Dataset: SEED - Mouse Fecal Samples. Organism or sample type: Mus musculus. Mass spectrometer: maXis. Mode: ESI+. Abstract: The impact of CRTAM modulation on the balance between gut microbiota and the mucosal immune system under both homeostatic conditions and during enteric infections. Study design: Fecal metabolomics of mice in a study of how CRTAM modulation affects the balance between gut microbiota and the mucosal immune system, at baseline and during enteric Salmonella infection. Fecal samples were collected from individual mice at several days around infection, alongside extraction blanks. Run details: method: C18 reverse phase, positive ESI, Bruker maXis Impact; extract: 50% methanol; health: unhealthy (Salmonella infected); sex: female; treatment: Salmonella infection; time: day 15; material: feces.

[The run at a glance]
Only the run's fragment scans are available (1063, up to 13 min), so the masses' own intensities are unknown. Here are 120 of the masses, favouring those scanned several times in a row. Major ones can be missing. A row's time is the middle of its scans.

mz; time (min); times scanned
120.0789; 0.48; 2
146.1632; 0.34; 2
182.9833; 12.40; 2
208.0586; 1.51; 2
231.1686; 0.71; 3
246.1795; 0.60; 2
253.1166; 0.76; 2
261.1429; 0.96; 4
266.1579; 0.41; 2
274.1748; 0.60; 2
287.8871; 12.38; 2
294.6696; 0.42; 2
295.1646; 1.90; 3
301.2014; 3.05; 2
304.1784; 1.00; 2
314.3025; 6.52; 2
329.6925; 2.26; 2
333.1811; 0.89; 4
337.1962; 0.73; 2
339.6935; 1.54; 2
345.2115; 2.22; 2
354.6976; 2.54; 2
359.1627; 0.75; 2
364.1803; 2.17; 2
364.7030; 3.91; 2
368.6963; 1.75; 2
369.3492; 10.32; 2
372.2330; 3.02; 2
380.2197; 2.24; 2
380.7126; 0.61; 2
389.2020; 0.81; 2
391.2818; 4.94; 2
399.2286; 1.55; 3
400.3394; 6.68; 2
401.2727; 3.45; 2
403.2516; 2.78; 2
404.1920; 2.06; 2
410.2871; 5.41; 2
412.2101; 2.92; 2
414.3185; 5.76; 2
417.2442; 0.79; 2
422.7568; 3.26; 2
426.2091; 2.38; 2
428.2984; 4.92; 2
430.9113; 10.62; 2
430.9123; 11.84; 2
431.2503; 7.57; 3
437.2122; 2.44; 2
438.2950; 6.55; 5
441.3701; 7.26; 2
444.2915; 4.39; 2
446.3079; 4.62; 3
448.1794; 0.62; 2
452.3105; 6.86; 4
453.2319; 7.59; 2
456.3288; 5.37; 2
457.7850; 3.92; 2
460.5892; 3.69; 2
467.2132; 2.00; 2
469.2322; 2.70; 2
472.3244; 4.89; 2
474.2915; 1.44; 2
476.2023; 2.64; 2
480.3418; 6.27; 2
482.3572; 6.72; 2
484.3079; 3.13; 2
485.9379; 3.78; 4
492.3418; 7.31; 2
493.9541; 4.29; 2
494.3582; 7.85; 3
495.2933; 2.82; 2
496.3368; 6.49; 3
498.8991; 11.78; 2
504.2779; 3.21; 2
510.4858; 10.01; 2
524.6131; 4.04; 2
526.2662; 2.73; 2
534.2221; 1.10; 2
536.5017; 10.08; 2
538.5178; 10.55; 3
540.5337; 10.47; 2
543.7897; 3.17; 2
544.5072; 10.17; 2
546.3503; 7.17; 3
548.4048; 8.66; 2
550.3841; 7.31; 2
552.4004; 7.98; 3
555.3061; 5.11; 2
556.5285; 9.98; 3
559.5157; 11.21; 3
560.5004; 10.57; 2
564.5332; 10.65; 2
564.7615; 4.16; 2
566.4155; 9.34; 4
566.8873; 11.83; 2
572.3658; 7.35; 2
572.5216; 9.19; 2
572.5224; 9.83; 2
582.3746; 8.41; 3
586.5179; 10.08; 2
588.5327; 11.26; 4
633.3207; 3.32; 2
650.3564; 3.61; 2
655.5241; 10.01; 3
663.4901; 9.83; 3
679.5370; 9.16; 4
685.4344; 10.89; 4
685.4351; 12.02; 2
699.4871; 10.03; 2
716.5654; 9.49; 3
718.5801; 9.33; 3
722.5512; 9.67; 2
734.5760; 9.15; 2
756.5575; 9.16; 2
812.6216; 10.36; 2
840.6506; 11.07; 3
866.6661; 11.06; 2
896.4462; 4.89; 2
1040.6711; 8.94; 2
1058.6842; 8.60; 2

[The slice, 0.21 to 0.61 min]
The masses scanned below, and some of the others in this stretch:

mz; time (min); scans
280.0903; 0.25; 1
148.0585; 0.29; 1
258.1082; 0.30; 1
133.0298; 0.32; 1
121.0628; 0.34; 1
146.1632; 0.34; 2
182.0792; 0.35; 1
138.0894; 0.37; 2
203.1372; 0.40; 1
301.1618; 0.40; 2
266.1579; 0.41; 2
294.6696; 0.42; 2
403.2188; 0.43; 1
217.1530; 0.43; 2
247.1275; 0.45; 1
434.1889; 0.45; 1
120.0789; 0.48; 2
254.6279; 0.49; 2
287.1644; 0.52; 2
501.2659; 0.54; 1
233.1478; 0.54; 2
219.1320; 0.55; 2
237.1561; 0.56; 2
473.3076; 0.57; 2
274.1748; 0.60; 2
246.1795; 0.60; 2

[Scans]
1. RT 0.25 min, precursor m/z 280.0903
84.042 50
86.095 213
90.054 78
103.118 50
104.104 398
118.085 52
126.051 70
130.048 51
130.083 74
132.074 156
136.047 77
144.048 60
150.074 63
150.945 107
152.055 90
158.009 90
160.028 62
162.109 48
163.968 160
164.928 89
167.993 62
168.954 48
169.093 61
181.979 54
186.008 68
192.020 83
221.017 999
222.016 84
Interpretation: [M+Na]+ of C8H20NO6P; best candidate, uncertain: Glycero-3-phosphocholine, C[N+](C)(C)CCOP(=O)([O-])OCC(O)CO. Class: Glycerophospholipids.
Ranked candidates for C8H20NO6P [M+Na]+:
- Glycero-3-phosphocholine, C[N+](C)(C)CCOP(=O)([O-])OCC(O)CO 58%
- beta-glycerylphosphocholine, C[N+](C)(C)CCOP(=O)([O-])OC(CO)CO 9%
- other 33%
Peaks:
- 86.095: C5H12N+ (loss of C3H8NaO6P)
- 90.054: C3H8NO2+ (loss of C5H12NaO4P)
- 118.085: C5H12NO2+ (loss of C3H8NaO4P)
- 126.051: C4H9NNaO2+ (loss of C4H11O4P)
- 130.048: C5H8NO3+
- 221.017: C5H11NaO6P+ (loss of C3H9N)

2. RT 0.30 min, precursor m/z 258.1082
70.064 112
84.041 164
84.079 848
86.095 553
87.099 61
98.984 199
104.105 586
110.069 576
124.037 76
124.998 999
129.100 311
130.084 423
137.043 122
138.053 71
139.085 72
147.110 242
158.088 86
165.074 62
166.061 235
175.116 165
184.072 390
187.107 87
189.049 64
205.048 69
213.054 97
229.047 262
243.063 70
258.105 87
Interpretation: Appears at about the same time as scan 1, and together they fit one molecule, C8H20NO6P, as [M+Na]+ there and [M+H]+ here. So this ion is probably C8H21NO6P+.
Peaks:
- 70.064: C4H8N+
- 84.079: C5H10N+
- 86.095: C5H12N+ (loss of C3H9O6P)
- 98.984: H4O4P+ (loss of C8H17NO2)
- 104.105: C5H14NO+ (loss of C3H7O5P)
- 124.037: C6H6NO2+
- 124.998: C2H6O4P+ (loss of C6H15NO2)
- 130.084: C6H12NO2+
- 138.053: C7H8NO2+
- 166.061: C5H13NO3P+ (loss of C3H8O3)
- 184.072: C5H15NO4P+ (loss of C3H6O2)
- 189.049: C4H14O6P+ (loss of C4H7N)
- 258.105: C8H21NO6P+ (precursor)

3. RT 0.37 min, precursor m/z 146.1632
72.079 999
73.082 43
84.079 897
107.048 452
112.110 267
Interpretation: Ion C7H20N3+, likely [M+H]+ of C7H19N3; structure open. Some main peaks are unassigned, so the spectrum may be mixed.

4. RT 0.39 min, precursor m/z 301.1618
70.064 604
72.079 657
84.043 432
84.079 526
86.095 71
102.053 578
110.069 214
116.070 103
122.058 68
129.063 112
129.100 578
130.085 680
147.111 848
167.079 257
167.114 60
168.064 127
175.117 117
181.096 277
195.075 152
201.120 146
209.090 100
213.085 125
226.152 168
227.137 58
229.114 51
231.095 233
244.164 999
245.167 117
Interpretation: Low-mass fragments fit 116.070 C5H10NO2+, 102.053 C4H8NO2+, 86.095 C5H12N+, 84.079 C5H10N+, 72.079 C4H10N+, 70.064 C4H8N+. No confident formula. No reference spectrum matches.

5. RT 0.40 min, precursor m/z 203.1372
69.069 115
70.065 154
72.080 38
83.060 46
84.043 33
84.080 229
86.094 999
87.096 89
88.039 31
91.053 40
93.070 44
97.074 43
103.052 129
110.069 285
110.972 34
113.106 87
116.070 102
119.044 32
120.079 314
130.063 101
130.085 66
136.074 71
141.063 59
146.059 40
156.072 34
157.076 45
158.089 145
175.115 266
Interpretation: Ion C9H19N2O3+, likely [M+H]+ of C9H18N2O3; structure open. Class: Carboxylic acids and derivatives.
Peaks:
- 69.069: C5H9+ (loss of C4H10N2O3)
- 70.065: C4H8N+ (loss of C5H11NO3)
- 83.060: C4H7N2+ (loss of C5H12O3)
- 84.080: C5H10N+ (loss of C4H9NO3)
- 86.094: C5H12N+ (loss of C4H7NO3)
- 93.070: C7H9+
- 97.074: C5H9N2+ (loss of C4H10O3)
- 103.052: C8H7+
- 113.106: C6H13N2+ (loss of C3H6O3)
- 116.070: C5H10NO2+ (loss of C4H9NO)
- 130.085: C6H12NO2+ (loss of C3H7NO)
- 141.063: C6H9N2O2+

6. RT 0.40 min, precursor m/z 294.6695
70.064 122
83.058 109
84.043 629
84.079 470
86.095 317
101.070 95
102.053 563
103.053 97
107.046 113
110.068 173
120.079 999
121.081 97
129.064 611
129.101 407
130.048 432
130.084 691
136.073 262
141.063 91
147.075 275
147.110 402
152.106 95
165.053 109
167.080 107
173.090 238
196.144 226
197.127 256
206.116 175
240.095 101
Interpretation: Low-mass fragments fit 86.095 C5H12N+, 84.079 C5H10N+, 70.064 C4H8N+. No confident formula. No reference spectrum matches.

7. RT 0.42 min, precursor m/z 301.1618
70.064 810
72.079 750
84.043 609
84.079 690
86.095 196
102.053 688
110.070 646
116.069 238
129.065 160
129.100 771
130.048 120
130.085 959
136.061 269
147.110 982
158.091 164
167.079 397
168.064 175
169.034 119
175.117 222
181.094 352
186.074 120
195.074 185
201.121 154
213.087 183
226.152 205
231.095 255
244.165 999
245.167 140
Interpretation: Low-mass fragments fit 116.069 C5H10NO2+, 102.053 C4H8NO2+, 86.095 C5H12N+, 84.079 C5H10N+, 72.079 C4H10N+, 70.064 C4H8N+. No confident formula. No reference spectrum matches.

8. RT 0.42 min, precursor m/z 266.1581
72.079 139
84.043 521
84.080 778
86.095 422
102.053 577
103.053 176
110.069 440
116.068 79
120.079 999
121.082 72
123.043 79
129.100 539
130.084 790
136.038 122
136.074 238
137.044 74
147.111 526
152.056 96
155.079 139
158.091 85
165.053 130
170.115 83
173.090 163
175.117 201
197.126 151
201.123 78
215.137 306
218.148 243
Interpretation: Losses from the precursor: C6H12O6 to 86.095. Low-mass fragments fit 116.068 C5H10NO2+, 102.053 C4H8NO2+, 86.095 C5H12N+, 84.080 C5H10N+, 72.079 C4H10N+. Tentative formulas, best first: C11H24NO6+ 0.29. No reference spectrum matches.

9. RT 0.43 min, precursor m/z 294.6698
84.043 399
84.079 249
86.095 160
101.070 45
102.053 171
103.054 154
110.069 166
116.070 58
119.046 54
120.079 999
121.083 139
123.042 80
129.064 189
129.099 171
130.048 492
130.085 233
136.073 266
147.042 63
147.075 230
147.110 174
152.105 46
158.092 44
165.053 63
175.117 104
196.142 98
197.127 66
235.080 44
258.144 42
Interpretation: Low-mass fragments fit 86.095 C5H12N+, 84.079 C5H10N+. No confident formula. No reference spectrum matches.

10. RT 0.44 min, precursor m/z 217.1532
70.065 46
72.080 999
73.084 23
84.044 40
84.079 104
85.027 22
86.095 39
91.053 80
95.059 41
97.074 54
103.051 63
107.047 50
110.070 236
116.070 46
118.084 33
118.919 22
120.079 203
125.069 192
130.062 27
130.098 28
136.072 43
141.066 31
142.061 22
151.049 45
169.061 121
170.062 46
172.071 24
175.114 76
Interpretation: Ion C10H21N2O3+, likely [M+H]+ of C10H20N2O3; structure open. Class: Carboxylic acids and derivatives.
Peaks:
- 70.065: C4H8N+ (loss of C6H13NO3)
- 72.080: C4H10N+ (loss of C6H11NO3)
- 84.044: C4H6NO+ (loss of C6H15NO2)
- 84.079: C5H10N+ (loss of C5H11NO3)
- 91.053: C7H7+
- 95.059: C5H7N2+
- 97.074: C5H9N2+ (loss of C5H12O3)
- 107.047: C7H7O+
- 116.070: C5H10NO2+ (loss of C5H11NO)

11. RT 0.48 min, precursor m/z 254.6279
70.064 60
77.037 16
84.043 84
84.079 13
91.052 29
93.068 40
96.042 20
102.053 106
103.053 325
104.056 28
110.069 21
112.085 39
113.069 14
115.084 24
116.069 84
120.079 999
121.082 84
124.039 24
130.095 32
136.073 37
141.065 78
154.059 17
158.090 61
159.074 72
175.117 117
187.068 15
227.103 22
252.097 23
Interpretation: No confident formula. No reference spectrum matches.

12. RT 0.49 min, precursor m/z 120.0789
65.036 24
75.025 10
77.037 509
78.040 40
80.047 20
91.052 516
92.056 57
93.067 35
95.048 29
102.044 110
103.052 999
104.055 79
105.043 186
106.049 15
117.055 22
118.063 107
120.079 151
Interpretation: The ion is C8H10N+. Possibly formed in the source.
Peaks:
- 77.037: C6H5+ (loss of C2H5N)
- 91.052: C7H7+ (loss of CH3N)
- 103.052: C8H7+ (loss of NH3)

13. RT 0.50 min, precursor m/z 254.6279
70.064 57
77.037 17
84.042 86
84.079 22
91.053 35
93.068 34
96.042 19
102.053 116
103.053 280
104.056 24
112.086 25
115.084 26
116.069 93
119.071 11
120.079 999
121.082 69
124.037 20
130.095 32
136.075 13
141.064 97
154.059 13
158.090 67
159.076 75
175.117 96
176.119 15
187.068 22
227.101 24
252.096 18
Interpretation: No confident formula. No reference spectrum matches.

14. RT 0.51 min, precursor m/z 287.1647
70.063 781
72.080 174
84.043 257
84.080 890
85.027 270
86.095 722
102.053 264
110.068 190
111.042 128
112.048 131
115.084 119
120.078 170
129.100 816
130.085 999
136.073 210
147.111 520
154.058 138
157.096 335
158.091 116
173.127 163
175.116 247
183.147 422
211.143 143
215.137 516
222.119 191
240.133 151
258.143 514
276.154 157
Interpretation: Low-mass fragments fit 115.084 C5H11N2O+, 102.053 C4H8NO2+, 86.095 C5H12N+, 84.080 C5H10N+, 72.080 C4H10N+, 70.063 C4H8N+. No confident formula. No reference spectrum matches.

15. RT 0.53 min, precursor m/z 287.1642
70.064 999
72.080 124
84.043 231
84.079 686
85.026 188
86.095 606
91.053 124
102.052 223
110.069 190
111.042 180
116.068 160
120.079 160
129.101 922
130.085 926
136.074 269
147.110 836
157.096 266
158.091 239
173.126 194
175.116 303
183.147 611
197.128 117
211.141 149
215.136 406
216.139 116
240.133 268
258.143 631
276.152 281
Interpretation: Low-mass fragments fit 147.110 C6H15N2O2+, 116.068 C5H10NO2+, 102.052 C4H8NO2+, 86.095 C5H12N+, 84.079 C5H10N+, 72.080 C4H10N+, 70.064 C4H8N+. No confident formula. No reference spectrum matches.

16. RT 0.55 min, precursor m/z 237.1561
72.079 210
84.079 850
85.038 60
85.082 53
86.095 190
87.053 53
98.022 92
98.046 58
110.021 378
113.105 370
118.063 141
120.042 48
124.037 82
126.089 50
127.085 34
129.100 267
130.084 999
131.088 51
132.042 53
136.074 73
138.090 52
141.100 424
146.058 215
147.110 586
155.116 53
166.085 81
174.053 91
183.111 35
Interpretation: Ion formula probably C13H21N2O2+. A better scan would help confirm this.
Ranked candidates for C13H20N2O2 [M+H]+:
- N-(4-aminobutyl)-3-(4-hydroxyphenyl)propanimidic acid, NCCCCNC(=O)CCc1ccc(O)cc1 32%
- other 68%
Peaks:
- 72.079: C4H10N+ (loss of C9H11NO2)
- 84.079: C5H10N+ (loss of C8H11NO2)
- 85.038: C3H5N2O+ (loss of C10H16O)
- 86.095: C5H12N+ (loss of C8H9NO2)
- 87.053: C3H7N2O+ (loss of C10H14O)
- 98.022: C4H4NO2+ (loss of C9H17N)
- 110.021: C5H4NO2+ (loss of C8H17N)
- 113.105: C6H13N2+ (loss of C7H8O2)
- 118.063: C8H8N+ (loss of C5H13NO2)
- 120.042: C7H6NO+ (loss of C6H15NO)
- 124.037: C6H6NO2+ (loss of C7H15N)
- 126.089: C7H12NO+ (loss of C6H9NO)
- 130.084: C6H12NO2+ (loss of C7H9N)
- 138.090: C8H12NO+ (loss of C5H9NO)
- 141.100: C7H13N2O+ (loss of C6H8O)
- 147.110: C6H15N2O2+ (loss of C7H6)
- 155.116: C8H15N2O+ (loss of C5H6O)
- 166.085: C9H12NO2+ (loss of C4H9N)

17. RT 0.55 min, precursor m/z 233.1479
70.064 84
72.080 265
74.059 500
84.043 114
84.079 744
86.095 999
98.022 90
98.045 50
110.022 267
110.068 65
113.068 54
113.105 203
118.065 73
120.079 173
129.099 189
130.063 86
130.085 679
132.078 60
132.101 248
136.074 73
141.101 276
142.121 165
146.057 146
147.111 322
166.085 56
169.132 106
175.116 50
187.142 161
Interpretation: Ion C10H21N2O4+, likely [M+H]+ of C10H20N2O4; structure open. Class: Carboxylic acids and derivatives.
Ranked candidates for C10H20N2O4 [M+H]+:
- Thr-Ile, CCC(C)C(NC(=O)C(N)C(C)O)C(=O)O 17%
- Threonylleucine, CC(C)CC(NC(=O)C(N)C(C)O)C(=O)O 6%
- other 77%
Peaks:
- 70.064: C4H8N+ (loss of C6H13NO4)
- 72.080: C4H10N+ (loss of C6H11NO4)
- 74.059: C3H8NO+ (loss of C7H13NO3)
- 84.043: C4H6NO+ (loss of C6H15NO3)
- 84.079: C5H10N+ (loss of C5H11NO4)
- 86.095: C5H12N+ (loss of C5H9NO4)
- 98.022: C4H4NO2+
- 110.022: C5H4NO2+
- 113.068: C5H9N2O+ (loss of C5H12O3)
- 113.105: C6H13N2+ (loss of C4H8O4)
- 118.065: C8H8N+
- 130.063: C9H8N+
- 130.085: C6H12NO2+ (loss of C4H9NO2)
- 132.078: C9H10N+
- 132.101: C6H14NO2+ (loss of C4H7NO2)
- 141.101: C7H13N2O+ (loss of C3H8O3)
- 142.121: C8H16NO+ (loss of C2H5NO3)
- 147.111: C6H15N2O2+ (loss of C4H6O2)
- 166.085: C9H12NO2+
- 169.132: C9H17N2O+ (loss of CH2O2 + H2O)
- 187.142: C9H19N2O2+ (loss of CH2O2)

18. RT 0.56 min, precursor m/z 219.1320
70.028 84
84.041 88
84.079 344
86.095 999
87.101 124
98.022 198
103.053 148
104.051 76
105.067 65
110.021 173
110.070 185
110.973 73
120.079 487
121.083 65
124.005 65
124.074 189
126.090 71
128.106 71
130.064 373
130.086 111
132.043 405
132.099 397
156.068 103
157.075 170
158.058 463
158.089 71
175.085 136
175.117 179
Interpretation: Ion C9H19N2O4+, likely [M+H]+ of C9H18N2O4; structure open. Class: Carboxylic acids and derivatives.
Ranked candidates for C9H18N2O4 [M+H]+:
- Serylleucine, CC(C)CC(NC(=O)C(N)CO)C(=O)O 18%
- Ser-Ile, CCC(C)C(NC(=O)C(N)CO)C(=O)O 6%
- Leu-Ser, CC(C)CC(N)C(=O)NC(CO)C(=O)O 3%
- other 73%
Peaks:
- 70.028: C3H4NO+ (loss of C6H15NO3)
- 84.079: C5H10N+ (loss of C4H9NO4)
- 86.095: C5H12N+ (loss of C4H7NO4)
- 98.022: C4H4NO2+
- 103.053: C8H7+
- 105.067: C8H9+
- 110.021: C5H4NO2+
- 124.074: C7H10NO+
- 126.090: C7H12NO+ (loss of C2H7NO3)
- 128.106: C7H14NO+ (loss of C2H5NO3)
- 130.064: C9H8N+
- 130.086: C6H12NO2+ (loss of C3H7NO2)

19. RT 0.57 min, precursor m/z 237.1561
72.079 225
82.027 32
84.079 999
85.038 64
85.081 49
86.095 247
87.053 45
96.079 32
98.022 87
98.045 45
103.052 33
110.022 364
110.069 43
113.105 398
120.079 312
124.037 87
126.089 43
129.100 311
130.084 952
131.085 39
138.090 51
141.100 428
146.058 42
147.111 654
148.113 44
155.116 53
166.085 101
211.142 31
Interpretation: Low-mass fragments fit 113.105 C6H13N2+, 86.095 C5H12N+, 85.038 C3H5N2O+, 84.079 C5H10N+, 72.079 C4H10N+. Tentative formulas, best first: C13H21N2O2+ 0.13. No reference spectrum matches.

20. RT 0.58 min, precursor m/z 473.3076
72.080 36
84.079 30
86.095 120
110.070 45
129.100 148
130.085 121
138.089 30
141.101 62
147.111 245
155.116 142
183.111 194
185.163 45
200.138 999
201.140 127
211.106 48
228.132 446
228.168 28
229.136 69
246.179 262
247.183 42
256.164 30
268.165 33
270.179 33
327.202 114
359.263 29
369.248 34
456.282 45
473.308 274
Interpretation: Ion C21H41N6O6+, likely [M+H]+ of C21H40N6O6; structure open. Class: Polypeptides.
Ranked candidates for C21H40N6O6 [M+H]+:
- CC(C)CC(NC(=O)C(N)CC(N)=O)C(=O)NC(C(=O)NC(CCCCN)C(=O)O)C(C)C (in silico) 8%
- CCC(C)C(NC(=O)C(N)CC(N)=O)C(=O)NC(C(=O)NC(CCCCN)C(=O)O)C(C)C (in silico) 6%
- other 86%
Peaks:
- 86.095: C5H12N+
- 110.070: C5H8N3+
- 130.085: C6H12NO2+
- 141.101: C7H13N2O+
- 147.111: C6H15N2O2+
- 155.116: C8H15N2O+
- 183.111: C9H15N2O2+
- 185.163: C10H21N2O+
- 200.138: C9H18N3O2+
- 211.106: C10H15N2O3+
- 228.132: C10H18N3O3+
- 246.179: C11H24N3O3+
- 456.282: C21H38N5O6+ (loss of NH3)
- 473.308: C21H41N6O6+ (precursor)

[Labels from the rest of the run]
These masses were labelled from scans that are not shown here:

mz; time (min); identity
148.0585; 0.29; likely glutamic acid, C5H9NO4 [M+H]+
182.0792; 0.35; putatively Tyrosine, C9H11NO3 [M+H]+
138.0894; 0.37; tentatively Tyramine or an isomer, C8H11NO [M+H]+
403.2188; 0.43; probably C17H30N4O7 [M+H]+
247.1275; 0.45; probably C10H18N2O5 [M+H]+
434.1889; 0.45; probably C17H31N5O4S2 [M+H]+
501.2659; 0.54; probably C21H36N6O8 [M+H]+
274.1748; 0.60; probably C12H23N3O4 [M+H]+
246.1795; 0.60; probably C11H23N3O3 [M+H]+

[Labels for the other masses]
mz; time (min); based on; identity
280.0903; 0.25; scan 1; tentatively Glycero-3-phosphocholine, C8H20NO6P [M+Na]+
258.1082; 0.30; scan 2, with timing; probably [M+H]+ of the molecule that gives 280.0903 (tentatively Glycero-3-phosphocholine)
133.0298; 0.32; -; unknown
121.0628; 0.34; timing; probably [M+H-NH3]+ of the molecule that gives 138.0894 (tentatively Tyramine or an isomer)
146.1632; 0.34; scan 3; probably C7H19N3 [M+H]+ (the spectrum may be mixed)
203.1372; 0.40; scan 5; probably C9H18N2O3 [M+H]+
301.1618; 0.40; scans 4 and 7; unknown
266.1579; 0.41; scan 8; unknown
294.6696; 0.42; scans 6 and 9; unknown
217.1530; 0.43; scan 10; probably C10H20N2O3 [M+H]+
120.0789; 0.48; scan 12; C8H10N+
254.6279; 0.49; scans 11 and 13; unknown
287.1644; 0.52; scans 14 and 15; unknown
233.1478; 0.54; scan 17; probably C10H20N2O4 [M+H]+
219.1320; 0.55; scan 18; probably C9H18N2O4 [M+H]+
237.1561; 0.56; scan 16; tentatively C13H21N2O2+
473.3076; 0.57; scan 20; probably C21H40N6O6 [M+H]+

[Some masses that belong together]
- At 0.25 min, 2 masses probably come from one molecule, tentatively Glycero-3-phosphocholine (C8H20NO6P): 280.0903 [M+Na]+ and 258.1082 [M+H]+.
- At 0.37 min, 2 masses probably come from one molecule, tentatively Tyramine or an isomer (C8H11NO): 138.0894 [M+H]+ and 121.0628 [M+H-NH3]+.